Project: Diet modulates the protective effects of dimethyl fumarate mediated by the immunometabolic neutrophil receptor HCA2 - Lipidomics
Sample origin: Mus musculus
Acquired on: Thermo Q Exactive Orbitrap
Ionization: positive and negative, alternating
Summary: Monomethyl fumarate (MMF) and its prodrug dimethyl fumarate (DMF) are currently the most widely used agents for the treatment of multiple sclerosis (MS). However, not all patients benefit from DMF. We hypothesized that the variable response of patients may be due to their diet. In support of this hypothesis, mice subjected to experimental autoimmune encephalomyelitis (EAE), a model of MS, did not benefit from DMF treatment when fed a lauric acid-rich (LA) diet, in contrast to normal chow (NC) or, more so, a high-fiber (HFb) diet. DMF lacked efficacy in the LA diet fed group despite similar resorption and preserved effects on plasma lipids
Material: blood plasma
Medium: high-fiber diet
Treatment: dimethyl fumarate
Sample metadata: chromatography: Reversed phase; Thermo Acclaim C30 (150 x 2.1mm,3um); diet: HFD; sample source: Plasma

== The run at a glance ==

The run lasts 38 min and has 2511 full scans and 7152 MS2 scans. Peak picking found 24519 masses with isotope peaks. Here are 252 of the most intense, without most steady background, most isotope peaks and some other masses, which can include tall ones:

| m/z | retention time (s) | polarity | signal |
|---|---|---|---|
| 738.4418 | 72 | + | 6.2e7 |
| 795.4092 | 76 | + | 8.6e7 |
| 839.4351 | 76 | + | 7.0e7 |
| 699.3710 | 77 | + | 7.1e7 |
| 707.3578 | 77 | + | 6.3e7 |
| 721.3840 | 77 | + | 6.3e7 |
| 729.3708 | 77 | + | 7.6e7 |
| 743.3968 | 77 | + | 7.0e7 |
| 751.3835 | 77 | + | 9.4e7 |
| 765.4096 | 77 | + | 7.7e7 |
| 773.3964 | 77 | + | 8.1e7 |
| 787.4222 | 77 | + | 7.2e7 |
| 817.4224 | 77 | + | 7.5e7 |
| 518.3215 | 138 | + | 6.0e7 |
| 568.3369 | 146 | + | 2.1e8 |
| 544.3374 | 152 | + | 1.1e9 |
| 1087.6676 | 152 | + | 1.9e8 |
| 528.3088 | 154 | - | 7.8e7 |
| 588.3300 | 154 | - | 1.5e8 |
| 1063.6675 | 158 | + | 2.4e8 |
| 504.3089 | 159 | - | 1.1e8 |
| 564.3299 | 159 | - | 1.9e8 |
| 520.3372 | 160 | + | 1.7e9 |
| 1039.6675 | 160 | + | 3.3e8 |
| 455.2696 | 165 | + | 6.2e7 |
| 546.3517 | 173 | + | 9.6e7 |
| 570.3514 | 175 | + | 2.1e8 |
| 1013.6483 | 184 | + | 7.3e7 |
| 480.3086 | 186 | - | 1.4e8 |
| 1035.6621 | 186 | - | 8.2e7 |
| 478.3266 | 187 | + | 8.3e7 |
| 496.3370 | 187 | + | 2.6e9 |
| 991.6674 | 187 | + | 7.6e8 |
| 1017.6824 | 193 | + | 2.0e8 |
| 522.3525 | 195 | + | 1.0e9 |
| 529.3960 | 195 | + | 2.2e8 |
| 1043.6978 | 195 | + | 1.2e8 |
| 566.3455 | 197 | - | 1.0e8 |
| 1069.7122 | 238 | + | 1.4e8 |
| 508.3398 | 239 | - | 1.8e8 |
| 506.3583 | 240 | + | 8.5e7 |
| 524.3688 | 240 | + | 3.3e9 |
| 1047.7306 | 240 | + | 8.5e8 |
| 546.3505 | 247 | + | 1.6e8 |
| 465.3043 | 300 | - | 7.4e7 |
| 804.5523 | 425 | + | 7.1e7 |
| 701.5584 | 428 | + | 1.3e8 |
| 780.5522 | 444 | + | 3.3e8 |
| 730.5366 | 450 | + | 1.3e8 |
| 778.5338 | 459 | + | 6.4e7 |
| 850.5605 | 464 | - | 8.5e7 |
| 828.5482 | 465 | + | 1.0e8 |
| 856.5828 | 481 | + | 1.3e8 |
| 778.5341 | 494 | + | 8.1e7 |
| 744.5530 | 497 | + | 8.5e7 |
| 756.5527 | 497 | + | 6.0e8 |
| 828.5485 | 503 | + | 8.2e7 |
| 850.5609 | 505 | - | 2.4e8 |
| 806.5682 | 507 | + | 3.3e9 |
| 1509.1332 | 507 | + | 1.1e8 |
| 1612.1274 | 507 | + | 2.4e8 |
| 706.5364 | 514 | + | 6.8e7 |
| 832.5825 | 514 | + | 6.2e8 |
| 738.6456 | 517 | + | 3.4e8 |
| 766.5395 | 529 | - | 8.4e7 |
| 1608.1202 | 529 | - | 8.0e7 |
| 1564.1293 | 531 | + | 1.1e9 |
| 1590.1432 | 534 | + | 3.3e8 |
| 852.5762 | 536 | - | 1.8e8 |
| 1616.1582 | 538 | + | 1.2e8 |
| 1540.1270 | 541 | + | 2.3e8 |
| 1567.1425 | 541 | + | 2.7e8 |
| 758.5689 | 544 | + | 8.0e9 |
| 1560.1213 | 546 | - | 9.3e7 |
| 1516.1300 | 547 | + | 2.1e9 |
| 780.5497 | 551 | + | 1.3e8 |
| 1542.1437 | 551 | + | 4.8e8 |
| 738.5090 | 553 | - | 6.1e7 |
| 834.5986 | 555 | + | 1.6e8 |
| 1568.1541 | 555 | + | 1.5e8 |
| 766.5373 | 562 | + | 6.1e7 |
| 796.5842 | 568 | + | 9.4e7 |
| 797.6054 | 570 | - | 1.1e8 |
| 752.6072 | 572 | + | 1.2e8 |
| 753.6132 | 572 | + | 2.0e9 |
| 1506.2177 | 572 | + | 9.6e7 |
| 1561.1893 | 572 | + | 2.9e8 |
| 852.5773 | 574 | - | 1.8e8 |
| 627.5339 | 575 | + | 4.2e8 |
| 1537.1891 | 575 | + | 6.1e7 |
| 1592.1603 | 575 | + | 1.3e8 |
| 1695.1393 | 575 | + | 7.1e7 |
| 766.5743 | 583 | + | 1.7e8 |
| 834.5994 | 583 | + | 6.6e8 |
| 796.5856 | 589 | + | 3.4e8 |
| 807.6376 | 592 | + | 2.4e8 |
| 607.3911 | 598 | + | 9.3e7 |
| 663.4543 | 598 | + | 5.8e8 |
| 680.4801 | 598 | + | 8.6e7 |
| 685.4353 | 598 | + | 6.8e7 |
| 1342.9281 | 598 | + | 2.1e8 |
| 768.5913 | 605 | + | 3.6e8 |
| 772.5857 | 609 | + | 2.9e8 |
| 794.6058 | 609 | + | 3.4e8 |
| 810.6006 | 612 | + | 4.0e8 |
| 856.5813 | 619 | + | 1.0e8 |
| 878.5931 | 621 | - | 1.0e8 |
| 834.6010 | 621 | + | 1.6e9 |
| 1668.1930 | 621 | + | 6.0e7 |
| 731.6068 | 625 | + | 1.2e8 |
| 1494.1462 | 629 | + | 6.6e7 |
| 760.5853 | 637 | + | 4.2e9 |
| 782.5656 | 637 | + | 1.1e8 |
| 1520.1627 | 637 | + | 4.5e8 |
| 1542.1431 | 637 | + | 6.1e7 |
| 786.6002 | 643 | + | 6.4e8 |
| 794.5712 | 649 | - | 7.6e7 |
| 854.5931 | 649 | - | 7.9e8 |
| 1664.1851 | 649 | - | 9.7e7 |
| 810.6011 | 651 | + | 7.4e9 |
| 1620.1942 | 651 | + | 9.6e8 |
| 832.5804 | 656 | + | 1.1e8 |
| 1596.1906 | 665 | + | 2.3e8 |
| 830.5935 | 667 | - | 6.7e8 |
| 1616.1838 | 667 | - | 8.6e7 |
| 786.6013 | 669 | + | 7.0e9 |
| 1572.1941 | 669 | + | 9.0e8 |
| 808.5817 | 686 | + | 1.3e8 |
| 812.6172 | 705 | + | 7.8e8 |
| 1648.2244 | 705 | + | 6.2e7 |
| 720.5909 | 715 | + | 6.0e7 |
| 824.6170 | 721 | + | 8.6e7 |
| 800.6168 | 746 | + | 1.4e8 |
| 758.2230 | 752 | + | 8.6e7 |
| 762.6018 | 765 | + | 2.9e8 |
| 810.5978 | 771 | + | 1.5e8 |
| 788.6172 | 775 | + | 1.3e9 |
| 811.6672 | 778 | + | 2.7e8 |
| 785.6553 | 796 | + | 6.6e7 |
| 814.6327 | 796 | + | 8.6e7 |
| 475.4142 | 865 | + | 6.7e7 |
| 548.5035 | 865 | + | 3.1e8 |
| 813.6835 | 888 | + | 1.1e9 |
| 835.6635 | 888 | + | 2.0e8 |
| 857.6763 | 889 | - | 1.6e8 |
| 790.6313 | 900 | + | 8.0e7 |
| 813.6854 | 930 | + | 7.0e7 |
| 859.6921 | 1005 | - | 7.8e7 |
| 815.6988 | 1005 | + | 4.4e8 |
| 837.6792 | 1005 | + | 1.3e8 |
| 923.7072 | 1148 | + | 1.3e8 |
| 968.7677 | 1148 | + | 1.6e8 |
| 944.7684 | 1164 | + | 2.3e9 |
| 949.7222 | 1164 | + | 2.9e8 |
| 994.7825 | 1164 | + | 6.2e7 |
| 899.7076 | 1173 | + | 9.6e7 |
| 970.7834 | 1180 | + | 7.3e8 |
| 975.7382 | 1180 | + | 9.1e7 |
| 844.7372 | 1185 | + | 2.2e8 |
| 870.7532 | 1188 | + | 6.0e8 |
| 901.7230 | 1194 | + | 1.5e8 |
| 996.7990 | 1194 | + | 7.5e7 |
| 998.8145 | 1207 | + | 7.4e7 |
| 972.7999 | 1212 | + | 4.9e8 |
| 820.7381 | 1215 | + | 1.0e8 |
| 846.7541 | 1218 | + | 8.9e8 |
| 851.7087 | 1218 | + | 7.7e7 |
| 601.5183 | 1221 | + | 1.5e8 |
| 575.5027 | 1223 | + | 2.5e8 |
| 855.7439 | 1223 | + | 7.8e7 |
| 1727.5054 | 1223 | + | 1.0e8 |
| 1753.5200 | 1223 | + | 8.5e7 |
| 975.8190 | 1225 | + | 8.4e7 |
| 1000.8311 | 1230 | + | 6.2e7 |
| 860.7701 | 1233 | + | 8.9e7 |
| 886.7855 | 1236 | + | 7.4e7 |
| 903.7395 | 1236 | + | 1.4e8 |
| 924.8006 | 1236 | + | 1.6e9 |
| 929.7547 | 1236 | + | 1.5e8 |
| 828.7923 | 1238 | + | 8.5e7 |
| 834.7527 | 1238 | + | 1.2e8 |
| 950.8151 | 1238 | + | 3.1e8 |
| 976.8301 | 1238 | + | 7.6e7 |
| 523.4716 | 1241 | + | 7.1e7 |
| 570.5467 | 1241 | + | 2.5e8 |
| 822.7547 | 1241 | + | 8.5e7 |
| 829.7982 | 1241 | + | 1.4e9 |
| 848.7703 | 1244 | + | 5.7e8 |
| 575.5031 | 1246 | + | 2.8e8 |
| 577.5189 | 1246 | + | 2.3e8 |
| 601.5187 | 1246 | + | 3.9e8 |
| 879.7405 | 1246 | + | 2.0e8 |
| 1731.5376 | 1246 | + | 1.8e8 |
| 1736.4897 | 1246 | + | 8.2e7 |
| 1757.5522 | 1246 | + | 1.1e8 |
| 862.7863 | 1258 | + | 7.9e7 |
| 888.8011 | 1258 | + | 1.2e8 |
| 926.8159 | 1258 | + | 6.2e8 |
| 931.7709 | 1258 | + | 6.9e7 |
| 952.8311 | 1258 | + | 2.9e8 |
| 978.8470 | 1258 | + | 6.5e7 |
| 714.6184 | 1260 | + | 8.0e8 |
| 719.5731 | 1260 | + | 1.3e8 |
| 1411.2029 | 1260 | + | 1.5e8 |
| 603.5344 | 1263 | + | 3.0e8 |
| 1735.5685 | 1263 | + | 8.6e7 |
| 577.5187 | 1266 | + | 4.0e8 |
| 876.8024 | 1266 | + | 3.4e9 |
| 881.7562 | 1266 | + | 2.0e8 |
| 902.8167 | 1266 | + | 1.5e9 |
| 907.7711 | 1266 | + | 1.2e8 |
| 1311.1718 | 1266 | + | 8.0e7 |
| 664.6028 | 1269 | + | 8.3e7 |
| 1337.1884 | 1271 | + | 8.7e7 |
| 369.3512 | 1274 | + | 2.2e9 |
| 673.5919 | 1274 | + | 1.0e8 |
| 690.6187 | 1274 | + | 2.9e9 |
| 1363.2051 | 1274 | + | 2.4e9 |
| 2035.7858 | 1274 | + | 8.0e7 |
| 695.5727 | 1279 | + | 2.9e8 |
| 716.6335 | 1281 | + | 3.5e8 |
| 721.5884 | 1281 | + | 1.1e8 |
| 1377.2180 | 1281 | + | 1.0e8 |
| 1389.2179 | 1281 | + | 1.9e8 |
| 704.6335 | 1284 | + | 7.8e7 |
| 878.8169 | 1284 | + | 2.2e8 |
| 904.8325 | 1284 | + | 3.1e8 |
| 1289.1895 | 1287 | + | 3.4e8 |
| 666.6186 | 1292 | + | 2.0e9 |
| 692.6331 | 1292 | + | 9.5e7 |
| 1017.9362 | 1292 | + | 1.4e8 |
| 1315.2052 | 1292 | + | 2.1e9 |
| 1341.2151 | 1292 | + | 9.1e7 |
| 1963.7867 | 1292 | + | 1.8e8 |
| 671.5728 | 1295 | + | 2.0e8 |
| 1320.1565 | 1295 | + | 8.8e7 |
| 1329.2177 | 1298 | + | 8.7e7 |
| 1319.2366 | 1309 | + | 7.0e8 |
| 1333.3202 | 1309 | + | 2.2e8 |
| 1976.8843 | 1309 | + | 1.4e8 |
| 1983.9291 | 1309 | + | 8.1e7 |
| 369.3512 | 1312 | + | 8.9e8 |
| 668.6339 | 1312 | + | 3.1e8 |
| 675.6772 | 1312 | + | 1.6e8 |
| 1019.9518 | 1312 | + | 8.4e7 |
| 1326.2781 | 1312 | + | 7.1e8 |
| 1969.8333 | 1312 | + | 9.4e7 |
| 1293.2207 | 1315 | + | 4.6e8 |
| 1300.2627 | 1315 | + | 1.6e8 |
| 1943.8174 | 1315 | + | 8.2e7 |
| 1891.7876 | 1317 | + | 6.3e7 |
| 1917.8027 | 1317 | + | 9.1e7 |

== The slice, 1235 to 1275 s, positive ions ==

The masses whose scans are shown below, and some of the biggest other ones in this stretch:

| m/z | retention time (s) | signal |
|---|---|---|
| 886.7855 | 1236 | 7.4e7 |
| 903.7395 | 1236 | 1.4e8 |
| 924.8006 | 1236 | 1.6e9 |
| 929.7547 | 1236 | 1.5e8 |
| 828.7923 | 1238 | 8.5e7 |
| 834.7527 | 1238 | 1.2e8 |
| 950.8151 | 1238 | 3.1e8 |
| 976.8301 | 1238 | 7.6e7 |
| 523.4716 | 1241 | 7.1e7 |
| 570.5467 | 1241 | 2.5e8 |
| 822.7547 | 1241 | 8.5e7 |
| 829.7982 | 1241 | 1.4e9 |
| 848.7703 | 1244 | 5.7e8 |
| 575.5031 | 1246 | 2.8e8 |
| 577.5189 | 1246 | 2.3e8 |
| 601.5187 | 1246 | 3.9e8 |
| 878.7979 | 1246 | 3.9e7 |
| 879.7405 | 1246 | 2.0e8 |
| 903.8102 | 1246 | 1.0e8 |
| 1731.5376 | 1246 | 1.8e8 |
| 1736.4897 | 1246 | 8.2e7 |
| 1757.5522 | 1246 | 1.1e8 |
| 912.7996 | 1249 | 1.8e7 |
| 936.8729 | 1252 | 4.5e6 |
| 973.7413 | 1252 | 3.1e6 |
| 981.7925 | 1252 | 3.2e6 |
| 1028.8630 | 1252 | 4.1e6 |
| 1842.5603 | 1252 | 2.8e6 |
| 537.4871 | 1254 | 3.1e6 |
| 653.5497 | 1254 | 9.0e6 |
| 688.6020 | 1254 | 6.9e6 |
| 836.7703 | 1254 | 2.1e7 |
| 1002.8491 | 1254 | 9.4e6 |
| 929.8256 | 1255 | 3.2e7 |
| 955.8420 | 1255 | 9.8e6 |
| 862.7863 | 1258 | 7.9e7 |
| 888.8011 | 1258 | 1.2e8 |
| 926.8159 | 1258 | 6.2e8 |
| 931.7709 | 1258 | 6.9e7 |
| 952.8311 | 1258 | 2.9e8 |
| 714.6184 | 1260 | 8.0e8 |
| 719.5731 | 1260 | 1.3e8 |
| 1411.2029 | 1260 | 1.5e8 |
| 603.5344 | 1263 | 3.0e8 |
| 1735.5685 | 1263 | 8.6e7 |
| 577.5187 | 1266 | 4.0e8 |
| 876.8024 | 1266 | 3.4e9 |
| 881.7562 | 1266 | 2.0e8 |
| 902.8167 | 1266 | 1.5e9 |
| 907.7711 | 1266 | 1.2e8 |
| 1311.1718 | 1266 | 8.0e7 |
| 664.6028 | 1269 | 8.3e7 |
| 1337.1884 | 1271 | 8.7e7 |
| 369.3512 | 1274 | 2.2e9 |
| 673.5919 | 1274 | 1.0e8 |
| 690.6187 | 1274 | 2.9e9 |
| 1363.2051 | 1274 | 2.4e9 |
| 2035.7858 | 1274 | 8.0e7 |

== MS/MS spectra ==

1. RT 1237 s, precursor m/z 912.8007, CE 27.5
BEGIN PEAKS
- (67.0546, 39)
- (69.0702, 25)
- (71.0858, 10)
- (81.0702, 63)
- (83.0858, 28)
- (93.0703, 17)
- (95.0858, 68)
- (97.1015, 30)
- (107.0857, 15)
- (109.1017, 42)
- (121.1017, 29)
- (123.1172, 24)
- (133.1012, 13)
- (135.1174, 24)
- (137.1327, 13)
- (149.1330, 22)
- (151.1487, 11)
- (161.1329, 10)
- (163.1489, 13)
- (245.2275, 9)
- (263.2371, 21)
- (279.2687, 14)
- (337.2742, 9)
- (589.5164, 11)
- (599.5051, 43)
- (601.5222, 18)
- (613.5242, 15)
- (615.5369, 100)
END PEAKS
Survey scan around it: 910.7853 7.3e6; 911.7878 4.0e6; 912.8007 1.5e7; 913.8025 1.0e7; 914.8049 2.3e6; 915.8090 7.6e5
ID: Best ion formula, uncertain: C58H104NO6+.

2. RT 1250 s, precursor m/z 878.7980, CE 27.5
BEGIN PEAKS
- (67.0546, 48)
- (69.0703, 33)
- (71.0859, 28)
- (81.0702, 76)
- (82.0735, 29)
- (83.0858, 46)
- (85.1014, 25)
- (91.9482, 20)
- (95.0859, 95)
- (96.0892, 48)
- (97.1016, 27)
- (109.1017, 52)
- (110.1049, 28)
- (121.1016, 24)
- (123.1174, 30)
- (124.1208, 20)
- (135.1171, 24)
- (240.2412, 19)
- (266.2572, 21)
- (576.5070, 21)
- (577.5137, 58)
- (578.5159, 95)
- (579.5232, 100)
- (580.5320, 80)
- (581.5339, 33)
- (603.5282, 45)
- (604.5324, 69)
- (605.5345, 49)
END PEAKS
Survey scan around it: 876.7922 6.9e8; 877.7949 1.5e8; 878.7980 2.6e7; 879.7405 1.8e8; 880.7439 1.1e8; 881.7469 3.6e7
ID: Fragments with one fitting formula: 109.1017 C8H13+, 95.0859 C7H11+, 83.0858 C6H11+, 81.0702 C6H9+, 67.0546 C5H7+. No confident formula. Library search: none.

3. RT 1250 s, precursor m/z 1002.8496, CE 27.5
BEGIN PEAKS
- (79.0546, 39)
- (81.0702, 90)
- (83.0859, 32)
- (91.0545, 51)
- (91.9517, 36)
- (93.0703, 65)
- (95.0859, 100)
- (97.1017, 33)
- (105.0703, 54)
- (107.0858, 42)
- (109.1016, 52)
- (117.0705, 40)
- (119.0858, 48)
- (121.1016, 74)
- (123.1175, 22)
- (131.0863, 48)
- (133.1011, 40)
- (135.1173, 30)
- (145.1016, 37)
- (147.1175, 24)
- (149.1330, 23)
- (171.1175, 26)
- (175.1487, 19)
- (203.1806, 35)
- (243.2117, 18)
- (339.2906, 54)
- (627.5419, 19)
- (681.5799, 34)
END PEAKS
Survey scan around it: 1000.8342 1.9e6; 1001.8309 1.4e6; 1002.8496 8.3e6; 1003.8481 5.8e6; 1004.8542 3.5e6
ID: Fragment formulas: 95.0859 C7H11+, 81.0702 C6H9+. Likely formula C65H108O6 ([M+NH4]+, ion C65H112NO6+). Likely class: Glycerolipids.

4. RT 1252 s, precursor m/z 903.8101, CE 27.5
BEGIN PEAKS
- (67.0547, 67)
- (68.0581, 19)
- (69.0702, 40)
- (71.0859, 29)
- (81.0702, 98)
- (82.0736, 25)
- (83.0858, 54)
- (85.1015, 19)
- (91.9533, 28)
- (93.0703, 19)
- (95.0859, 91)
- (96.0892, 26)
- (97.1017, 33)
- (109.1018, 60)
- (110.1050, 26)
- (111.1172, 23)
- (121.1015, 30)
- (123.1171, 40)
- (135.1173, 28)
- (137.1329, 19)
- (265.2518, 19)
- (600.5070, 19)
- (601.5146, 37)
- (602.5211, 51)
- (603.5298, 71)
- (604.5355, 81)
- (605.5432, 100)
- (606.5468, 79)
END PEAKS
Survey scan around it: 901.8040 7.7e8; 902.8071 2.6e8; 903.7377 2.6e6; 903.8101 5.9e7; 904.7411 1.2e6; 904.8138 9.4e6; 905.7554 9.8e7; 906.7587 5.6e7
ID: The ion is C56H107N2O6+. Another ion of the same compound would help confirm this.

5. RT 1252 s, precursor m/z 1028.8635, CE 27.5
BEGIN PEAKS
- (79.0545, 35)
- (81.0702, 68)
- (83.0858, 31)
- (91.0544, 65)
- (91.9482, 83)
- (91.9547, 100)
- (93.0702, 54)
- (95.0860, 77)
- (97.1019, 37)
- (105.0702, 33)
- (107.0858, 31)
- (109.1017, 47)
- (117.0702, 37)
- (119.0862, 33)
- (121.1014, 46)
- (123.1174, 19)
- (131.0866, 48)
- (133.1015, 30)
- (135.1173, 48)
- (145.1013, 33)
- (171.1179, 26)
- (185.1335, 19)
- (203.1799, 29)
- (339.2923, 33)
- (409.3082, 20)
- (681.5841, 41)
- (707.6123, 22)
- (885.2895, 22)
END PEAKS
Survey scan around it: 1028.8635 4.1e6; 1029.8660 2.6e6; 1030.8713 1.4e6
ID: Assigned product ions: 135.1173 C10H15+, 131.0866 C10H11+, 95.0860 C7H11+, 93.0702 C7H9+, 91.0544 C7H7+, 81.0702 C6H9+. The ion is C67H114NO6+. Likely class: Glycerolipids.

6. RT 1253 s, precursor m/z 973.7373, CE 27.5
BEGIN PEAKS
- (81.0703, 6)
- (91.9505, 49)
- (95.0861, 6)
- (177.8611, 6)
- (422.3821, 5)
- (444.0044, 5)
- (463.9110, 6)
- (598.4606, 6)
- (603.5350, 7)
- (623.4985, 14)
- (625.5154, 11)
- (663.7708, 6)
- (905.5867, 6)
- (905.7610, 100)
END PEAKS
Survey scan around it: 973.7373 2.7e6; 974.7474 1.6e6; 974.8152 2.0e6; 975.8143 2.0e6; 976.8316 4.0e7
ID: Fragments with one fitting formula: 95.0861 C7H11+, 81.0703 C6H9+. No confident formula. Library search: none.

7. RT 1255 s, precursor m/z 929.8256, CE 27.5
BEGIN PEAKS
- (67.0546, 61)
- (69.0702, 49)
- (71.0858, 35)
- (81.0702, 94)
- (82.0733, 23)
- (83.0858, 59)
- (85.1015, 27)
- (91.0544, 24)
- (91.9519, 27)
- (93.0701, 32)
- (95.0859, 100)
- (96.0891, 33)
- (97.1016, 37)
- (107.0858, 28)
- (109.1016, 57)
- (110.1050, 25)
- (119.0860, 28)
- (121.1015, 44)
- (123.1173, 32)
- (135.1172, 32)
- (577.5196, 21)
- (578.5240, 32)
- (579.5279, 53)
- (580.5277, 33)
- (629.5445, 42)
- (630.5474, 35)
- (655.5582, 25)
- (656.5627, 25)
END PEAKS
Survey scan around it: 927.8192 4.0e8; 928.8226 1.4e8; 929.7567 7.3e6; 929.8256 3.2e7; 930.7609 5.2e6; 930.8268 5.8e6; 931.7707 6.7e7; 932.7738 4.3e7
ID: The ion is C58H109N2O6+. Another ion of the same compound would help confirm this.

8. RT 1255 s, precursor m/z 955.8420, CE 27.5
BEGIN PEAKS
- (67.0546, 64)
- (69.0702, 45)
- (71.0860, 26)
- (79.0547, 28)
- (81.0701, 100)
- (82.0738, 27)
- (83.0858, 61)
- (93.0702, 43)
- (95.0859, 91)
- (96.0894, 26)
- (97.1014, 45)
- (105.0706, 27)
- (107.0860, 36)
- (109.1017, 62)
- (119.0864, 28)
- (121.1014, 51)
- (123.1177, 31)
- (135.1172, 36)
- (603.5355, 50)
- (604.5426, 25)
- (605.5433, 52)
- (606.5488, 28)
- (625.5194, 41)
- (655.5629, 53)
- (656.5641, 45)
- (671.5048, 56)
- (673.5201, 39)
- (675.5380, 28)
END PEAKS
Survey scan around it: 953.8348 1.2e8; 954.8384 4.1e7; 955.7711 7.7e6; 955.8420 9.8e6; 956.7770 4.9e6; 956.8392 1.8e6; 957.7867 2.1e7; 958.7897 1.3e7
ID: The ion is C60H111N2O6+. Another ion of the same compound would help confirm this.

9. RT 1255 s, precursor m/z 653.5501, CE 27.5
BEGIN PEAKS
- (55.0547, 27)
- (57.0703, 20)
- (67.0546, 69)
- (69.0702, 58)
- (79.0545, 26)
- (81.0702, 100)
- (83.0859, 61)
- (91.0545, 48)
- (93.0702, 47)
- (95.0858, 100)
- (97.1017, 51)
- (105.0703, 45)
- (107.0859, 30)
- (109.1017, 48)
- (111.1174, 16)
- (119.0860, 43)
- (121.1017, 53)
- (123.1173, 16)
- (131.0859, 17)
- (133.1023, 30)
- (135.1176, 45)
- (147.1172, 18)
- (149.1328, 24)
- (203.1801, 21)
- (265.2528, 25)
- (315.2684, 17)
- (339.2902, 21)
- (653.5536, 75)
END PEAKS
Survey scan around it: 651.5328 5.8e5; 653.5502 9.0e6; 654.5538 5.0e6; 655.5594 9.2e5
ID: Assigned product ions: 121.1017 C9H13+, 95.0858 C7H11+, 83.0859 C6H11+, 81.0702 C6H9+, 69.0702 C5H9+, 67.0546 C5H7+. The ion is C43H73O4+. Likely class: Glycerolipids.

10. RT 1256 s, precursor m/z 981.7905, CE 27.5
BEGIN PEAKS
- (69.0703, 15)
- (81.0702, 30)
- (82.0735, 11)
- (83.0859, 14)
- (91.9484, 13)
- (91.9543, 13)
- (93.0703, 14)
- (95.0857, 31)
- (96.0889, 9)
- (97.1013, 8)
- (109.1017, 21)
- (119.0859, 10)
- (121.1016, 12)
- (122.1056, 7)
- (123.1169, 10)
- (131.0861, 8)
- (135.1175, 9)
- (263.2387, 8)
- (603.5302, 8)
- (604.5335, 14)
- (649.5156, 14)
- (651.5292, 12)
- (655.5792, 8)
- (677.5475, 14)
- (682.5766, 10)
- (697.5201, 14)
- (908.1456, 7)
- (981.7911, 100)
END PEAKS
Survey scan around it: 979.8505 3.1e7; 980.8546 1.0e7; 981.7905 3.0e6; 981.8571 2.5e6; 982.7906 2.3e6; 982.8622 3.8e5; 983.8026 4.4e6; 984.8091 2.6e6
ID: Best ion formula, uncertain: C63H106NaO6+.

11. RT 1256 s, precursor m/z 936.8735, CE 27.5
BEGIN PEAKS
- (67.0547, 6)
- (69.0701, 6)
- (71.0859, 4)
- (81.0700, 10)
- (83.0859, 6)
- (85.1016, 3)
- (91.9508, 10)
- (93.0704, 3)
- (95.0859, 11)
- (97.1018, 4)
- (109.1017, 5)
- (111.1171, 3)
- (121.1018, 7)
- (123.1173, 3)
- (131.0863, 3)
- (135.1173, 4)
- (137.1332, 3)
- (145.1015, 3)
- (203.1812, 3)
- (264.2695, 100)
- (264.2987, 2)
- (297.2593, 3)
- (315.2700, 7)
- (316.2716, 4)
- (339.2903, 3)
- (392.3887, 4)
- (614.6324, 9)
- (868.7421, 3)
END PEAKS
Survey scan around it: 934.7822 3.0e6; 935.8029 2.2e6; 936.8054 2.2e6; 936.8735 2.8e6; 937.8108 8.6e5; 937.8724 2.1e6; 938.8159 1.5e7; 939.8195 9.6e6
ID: Fragments with one fitting formula: 121.1018 C9H13+, 95.0859 C7H11+, 83.0859 C6H11+, 81.0700 C6H9+, 67.0547 C5H7+. No confident formula. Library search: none.

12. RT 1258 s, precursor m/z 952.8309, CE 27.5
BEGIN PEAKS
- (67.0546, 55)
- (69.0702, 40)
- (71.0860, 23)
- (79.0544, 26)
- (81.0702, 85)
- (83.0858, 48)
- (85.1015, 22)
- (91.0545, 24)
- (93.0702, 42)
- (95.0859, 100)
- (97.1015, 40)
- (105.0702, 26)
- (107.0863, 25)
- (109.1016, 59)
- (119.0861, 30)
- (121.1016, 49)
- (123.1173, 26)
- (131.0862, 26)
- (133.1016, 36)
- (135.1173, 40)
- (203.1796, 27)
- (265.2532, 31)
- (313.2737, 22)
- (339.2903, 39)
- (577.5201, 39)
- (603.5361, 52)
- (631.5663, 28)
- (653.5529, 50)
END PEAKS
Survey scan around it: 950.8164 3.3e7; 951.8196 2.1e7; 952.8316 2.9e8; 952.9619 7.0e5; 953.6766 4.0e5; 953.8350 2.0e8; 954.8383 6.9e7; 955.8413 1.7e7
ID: Assigned product ions: 653.5529 C43H73O4+, 603.5361 C39H71O4+, 109.1016 C8H13+, 95.0859 C7H11+, 81.0702 C6H9+, 67.0546 C5H7+. [M+NH4]+ of TG 58:6, C61H106O6 (rule-based lipid annotation). Only the total of carbons and double bonds is known.

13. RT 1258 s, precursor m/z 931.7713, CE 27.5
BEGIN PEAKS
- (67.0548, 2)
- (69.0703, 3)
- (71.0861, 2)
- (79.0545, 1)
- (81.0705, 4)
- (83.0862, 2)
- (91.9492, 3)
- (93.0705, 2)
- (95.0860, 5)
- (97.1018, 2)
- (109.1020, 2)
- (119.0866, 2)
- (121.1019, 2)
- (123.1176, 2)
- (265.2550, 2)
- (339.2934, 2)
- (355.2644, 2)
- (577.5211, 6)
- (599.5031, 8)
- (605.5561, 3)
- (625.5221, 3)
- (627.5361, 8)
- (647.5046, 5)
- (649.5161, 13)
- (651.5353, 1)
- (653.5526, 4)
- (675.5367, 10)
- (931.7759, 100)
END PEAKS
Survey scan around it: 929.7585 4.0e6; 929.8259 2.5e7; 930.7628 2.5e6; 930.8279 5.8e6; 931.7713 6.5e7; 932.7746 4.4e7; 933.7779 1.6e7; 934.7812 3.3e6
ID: Best ion formula, uncertain: C59H104NaO6+.

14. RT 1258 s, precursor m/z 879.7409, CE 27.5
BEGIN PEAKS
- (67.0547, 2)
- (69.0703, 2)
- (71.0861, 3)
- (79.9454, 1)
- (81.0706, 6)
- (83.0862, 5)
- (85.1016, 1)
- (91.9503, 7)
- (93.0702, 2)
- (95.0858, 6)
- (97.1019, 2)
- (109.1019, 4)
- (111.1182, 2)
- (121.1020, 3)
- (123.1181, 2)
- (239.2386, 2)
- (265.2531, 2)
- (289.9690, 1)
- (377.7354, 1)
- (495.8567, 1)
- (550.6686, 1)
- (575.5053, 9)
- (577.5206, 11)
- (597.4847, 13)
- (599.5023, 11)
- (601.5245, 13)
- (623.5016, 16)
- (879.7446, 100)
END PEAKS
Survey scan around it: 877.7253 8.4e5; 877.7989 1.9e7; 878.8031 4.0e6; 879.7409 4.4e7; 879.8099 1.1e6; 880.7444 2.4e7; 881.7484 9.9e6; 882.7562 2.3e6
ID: Assigned ions: 623.5016 C39H68NaO4+, 601.5245 C39H69O4+, 597.4847 C37H66NaO4+, 95.0858 C7H11+, 83.0862 C6H11+, 81.0706 C6H9+. Likely formula C55H100O6 ([M+Na]+, ion C55H100NaO6+). Likely class: Glycerolipids.

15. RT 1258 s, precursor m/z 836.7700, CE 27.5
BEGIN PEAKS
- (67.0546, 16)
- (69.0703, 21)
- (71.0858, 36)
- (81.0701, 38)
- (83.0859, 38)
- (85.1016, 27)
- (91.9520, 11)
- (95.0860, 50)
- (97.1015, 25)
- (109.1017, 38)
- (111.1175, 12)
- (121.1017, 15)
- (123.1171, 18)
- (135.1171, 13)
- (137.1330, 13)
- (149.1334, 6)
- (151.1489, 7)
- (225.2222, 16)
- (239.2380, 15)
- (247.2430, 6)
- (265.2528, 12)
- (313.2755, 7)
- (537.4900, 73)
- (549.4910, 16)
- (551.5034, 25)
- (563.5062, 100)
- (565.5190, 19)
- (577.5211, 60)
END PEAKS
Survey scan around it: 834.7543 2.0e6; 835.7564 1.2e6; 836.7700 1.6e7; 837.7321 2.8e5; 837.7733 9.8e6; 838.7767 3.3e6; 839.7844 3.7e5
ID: Peaks explained: 577.5211 C37H69O4+, 563.5062 C36H67O4+, 537.4900 C34H65O4+. Level 3: TG 49:1 | C52H98O6 | [M+NH4]+.

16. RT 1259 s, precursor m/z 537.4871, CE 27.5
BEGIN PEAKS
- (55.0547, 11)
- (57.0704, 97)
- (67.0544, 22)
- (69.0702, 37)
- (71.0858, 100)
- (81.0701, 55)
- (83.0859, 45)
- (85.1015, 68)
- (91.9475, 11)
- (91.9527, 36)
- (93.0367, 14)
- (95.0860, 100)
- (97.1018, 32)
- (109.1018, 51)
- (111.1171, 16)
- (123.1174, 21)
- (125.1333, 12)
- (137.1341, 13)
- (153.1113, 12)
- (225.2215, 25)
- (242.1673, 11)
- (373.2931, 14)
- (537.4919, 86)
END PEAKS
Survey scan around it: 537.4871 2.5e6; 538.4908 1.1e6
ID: Peaks explained: 95.0860 C7H11+, 71.0858 C5H11+. Best ion formula, uncertain: C34H65O4+.

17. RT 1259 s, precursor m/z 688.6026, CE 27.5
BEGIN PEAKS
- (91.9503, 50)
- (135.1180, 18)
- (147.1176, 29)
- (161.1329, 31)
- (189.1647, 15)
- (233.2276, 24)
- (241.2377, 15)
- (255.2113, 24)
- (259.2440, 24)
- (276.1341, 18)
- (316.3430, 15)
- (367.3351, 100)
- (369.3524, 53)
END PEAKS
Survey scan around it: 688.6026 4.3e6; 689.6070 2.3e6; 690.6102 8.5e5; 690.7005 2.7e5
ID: Fragments: 369.3524 C27H45+, 367.3351 C27H43+, 161.1329 C12H17+. CE 20:5, C47H74O2, [M+NH4]+; cholesteryl ester by its class-specific fragments.

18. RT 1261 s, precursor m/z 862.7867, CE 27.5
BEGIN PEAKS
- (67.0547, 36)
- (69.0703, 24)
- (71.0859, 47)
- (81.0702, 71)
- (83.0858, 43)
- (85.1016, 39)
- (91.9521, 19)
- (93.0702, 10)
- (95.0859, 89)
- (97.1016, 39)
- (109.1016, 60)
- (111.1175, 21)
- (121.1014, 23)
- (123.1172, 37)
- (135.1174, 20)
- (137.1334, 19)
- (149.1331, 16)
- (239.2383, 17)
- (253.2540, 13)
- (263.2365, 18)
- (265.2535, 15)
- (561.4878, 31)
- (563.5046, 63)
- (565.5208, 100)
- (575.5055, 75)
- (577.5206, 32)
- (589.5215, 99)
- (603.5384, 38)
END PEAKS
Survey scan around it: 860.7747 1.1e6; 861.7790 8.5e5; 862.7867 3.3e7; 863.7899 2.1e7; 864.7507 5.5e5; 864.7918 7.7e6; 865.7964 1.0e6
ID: Peaks explained: 589.5215 C38H69O4+, 575.5055 C37H67O4+, 565.5208 C36H69O4+, 95.0859 C7H11+. [M+NH4]+ of TG 51:2, C54H100O6 (rule-based lipid annotation).

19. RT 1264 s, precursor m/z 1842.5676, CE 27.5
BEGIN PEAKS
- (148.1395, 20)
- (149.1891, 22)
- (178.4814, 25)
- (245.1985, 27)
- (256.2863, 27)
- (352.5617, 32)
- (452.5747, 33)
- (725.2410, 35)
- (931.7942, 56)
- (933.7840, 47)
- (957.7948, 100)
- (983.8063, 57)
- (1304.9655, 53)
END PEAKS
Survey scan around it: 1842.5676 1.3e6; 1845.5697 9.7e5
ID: Best ion formula, uncertain: C120H209O12+. Another ion of the same compound would help confirm this. Some main peaks are unassigned, so the spectrum may be mixed.

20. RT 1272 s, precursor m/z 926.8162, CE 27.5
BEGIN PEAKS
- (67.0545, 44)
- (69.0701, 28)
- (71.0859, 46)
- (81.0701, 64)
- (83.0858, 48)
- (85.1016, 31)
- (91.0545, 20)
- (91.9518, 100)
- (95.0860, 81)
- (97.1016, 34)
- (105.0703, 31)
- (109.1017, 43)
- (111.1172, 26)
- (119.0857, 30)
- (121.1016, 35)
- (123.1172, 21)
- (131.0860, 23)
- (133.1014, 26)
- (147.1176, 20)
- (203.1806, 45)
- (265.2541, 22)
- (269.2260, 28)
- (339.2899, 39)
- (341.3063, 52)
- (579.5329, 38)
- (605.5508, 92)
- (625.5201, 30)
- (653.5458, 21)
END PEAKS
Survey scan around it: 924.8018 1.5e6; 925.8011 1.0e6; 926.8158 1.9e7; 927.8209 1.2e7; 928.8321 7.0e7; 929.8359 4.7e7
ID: Peaks explained: 605.5508 C39H73O4+, 341.3063 C21H41O3+, 95.0860 C7H11+, 83.0858 C6H11+, 81.0701 C6H9+, 71.0859 C5H11+. triacylglycerol; TG 56:5; C59H104O6; [M+NH4]+.

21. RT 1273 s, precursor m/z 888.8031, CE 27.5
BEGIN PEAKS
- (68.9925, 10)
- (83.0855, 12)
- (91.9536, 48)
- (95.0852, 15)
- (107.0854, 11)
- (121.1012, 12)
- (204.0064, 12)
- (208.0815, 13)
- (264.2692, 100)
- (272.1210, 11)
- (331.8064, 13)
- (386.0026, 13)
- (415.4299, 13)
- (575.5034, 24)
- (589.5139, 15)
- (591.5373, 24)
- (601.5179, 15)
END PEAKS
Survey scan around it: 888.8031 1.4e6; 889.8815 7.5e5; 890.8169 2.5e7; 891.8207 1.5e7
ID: Assigned ions: 601.5179 C39H69O4+, 591.5373 C38H71O4+, 575.5034 C37H67O4+, 264.2692 C18H34N+. The ion is C56H106NO6+. Likely class: Glycerolipids.

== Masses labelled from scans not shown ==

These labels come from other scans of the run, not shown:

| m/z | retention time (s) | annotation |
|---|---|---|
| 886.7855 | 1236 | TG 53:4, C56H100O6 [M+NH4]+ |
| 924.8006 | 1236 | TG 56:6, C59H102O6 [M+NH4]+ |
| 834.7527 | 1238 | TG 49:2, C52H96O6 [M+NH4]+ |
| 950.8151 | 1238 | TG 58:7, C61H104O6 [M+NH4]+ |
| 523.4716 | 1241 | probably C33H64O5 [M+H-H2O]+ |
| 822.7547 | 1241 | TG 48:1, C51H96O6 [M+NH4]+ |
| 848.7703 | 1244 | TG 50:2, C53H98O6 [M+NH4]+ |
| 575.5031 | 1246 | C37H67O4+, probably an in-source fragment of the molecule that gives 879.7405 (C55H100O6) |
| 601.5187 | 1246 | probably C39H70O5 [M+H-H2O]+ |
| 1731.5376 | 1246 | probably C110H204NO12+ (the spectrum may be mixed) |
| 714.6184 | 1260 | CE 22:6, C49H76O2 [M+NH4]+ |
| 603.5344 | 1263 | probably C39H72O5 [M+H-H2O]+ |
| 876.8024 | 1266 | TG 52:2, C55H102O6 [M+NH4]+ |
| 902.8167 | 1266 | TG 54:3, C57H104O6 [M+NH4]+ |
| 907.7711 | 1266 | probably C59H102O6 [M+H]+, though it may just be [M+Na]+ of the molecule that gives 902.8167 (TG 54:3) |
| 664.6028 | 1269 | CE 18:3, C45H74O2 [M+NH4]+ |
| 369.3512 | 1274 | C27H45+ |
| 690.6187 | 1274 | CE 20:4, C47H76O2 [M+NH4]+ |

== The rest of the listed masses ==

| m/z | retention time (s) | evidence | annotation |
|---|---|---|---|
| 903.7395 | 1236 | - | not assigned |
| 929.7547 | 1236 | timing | probably [M+Na]+ of the molecule that gives 924.8006 (TG 56:6) |
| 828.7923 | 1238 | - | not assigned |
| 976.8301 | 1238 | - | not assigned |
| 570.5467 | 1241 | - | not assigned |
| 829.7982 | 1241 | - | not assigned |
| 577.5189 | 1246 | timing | probably an in-source fragment of the molecule that gives 879.7405 (C55H100O6) |
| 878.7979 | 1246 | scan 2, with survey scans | probably an isotope peak of 874.7866 |
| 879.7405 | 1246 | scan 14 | probably C55H100O6 [M+Na]+ |
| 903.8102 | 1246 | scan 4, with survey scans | probably an isotope peak of 900.8008, and not the ion that its scan alone suggests |
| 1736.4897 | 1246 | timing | probably [2M+Na]+ of the molecule that gives 879.7405 (C55H100O6) |
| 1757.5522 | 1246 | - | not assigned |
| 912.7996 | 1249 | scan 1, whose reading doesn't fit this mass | not assigned |
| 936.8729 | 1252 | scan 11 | not assigned |
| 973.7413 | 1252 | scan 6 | not assigned |
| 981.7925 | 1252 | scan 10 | tentatively C63H106NaO6+ |
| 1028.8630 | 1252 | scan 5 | C67H114NO6+ |
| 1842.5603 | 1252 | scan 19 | tentatively C120H209O12+ (the spectrum may be mixed) |
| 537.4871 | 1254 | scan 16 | tentatively C34H65O4+ |
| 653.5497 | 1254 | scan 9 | C43H73O4+ |
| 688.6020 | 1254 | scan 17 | CE 20:5, C47H74O2 [M+NH4]+ |
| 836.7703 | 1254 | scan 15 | TG 49:1, C52H98O6 [M+NH4]+ |
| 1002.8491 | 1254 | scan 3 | probably C65H108O6 [M+NH4]+ |
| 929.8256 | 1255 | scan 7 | probably C58H109N2O6+ |
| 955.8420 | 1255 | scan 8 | probably C60H111N2O6+ |
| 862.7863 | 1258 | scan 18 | TG 51:2, C54H100O6 [M+NH4]+ |
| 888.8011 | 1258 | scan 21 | C56H106NO6+ |
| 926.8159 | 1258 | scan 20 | TG 56:5, C59H104O6 [M+NH4]+ |
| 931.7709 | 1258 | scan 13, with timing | probably [M+Na]+ of the molecule that gives 926.8159 (TG 56:5) |
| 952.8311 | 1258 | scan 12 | TG 58:6, C61H106O6 [M+NH4]+ |
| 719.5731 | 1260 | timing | probably [M+Na]+ of the molecule that gives 714.6184 (CE 22:6) |
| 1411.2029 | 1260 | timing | probably [2M+NH4]+ of the molecule that gives 714.6184 (CE 22:6) |
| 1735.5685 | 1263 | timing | probably [2M+NH4]+ of the molecule that gives 876.8024 (TG 52:2) |
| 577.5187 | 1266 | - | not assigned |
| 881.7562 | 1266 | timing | probably [M+Na]+ of the molecule that gives 876.8024 (TG 52:2) |
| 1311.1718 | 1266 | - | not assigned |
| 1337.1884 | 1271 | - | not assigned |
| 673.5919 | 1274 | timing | probably [M+H]+ of the molecule that gives 690.6187 (CE 20:4) |
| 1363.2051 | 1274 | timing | probably [2M+NH4]+ of the molecule that gives 690.6187 (CE 20:4) |
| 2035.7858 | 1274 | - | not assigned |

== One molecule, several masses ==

- At 1236 s, 2 masses probably come from one molecule, TG 56:6 (C59H102O6): 924.8006 [M+NH4]+ and 929.7547 [M+Na]+.
- At 1246 s, 4 masses probably come from one molecule, C55H100O6: 879.7405 [M+Na]+, 1736.4897 [2M+Na]+, 575.5031 fragment and 577.5189 fragment.
- At 1258 s, 2 masses probably come from one molecule, TG 56:5 (C59H104O6): 926.8159 [M+NH4]+ and 931.7709 [M+Na]+.
- At 1260 s, 3 masses probably come from one molecule, CE 22:6 (C49H76O2): 714.6184 [M+NH4]+, 719.5731 [M+Na]+ and 1411.2029 [2M+NH4]+.
- At 1266 s, 3 masses probably come from one molecule, TG 52:2 (C55H102O6): 876.8024 [M+NH4]+, 881.7562 [M+Na]+ and 1735.5685 [2M+NH4]+.
- At 1274 s, 3 masses probably come from one molecule, CE 20:4 (C47H76O2): 690.6187 [M+NH4]+, 673.5919 [M+H]+ and 1363.2051 [2M+NH4]+.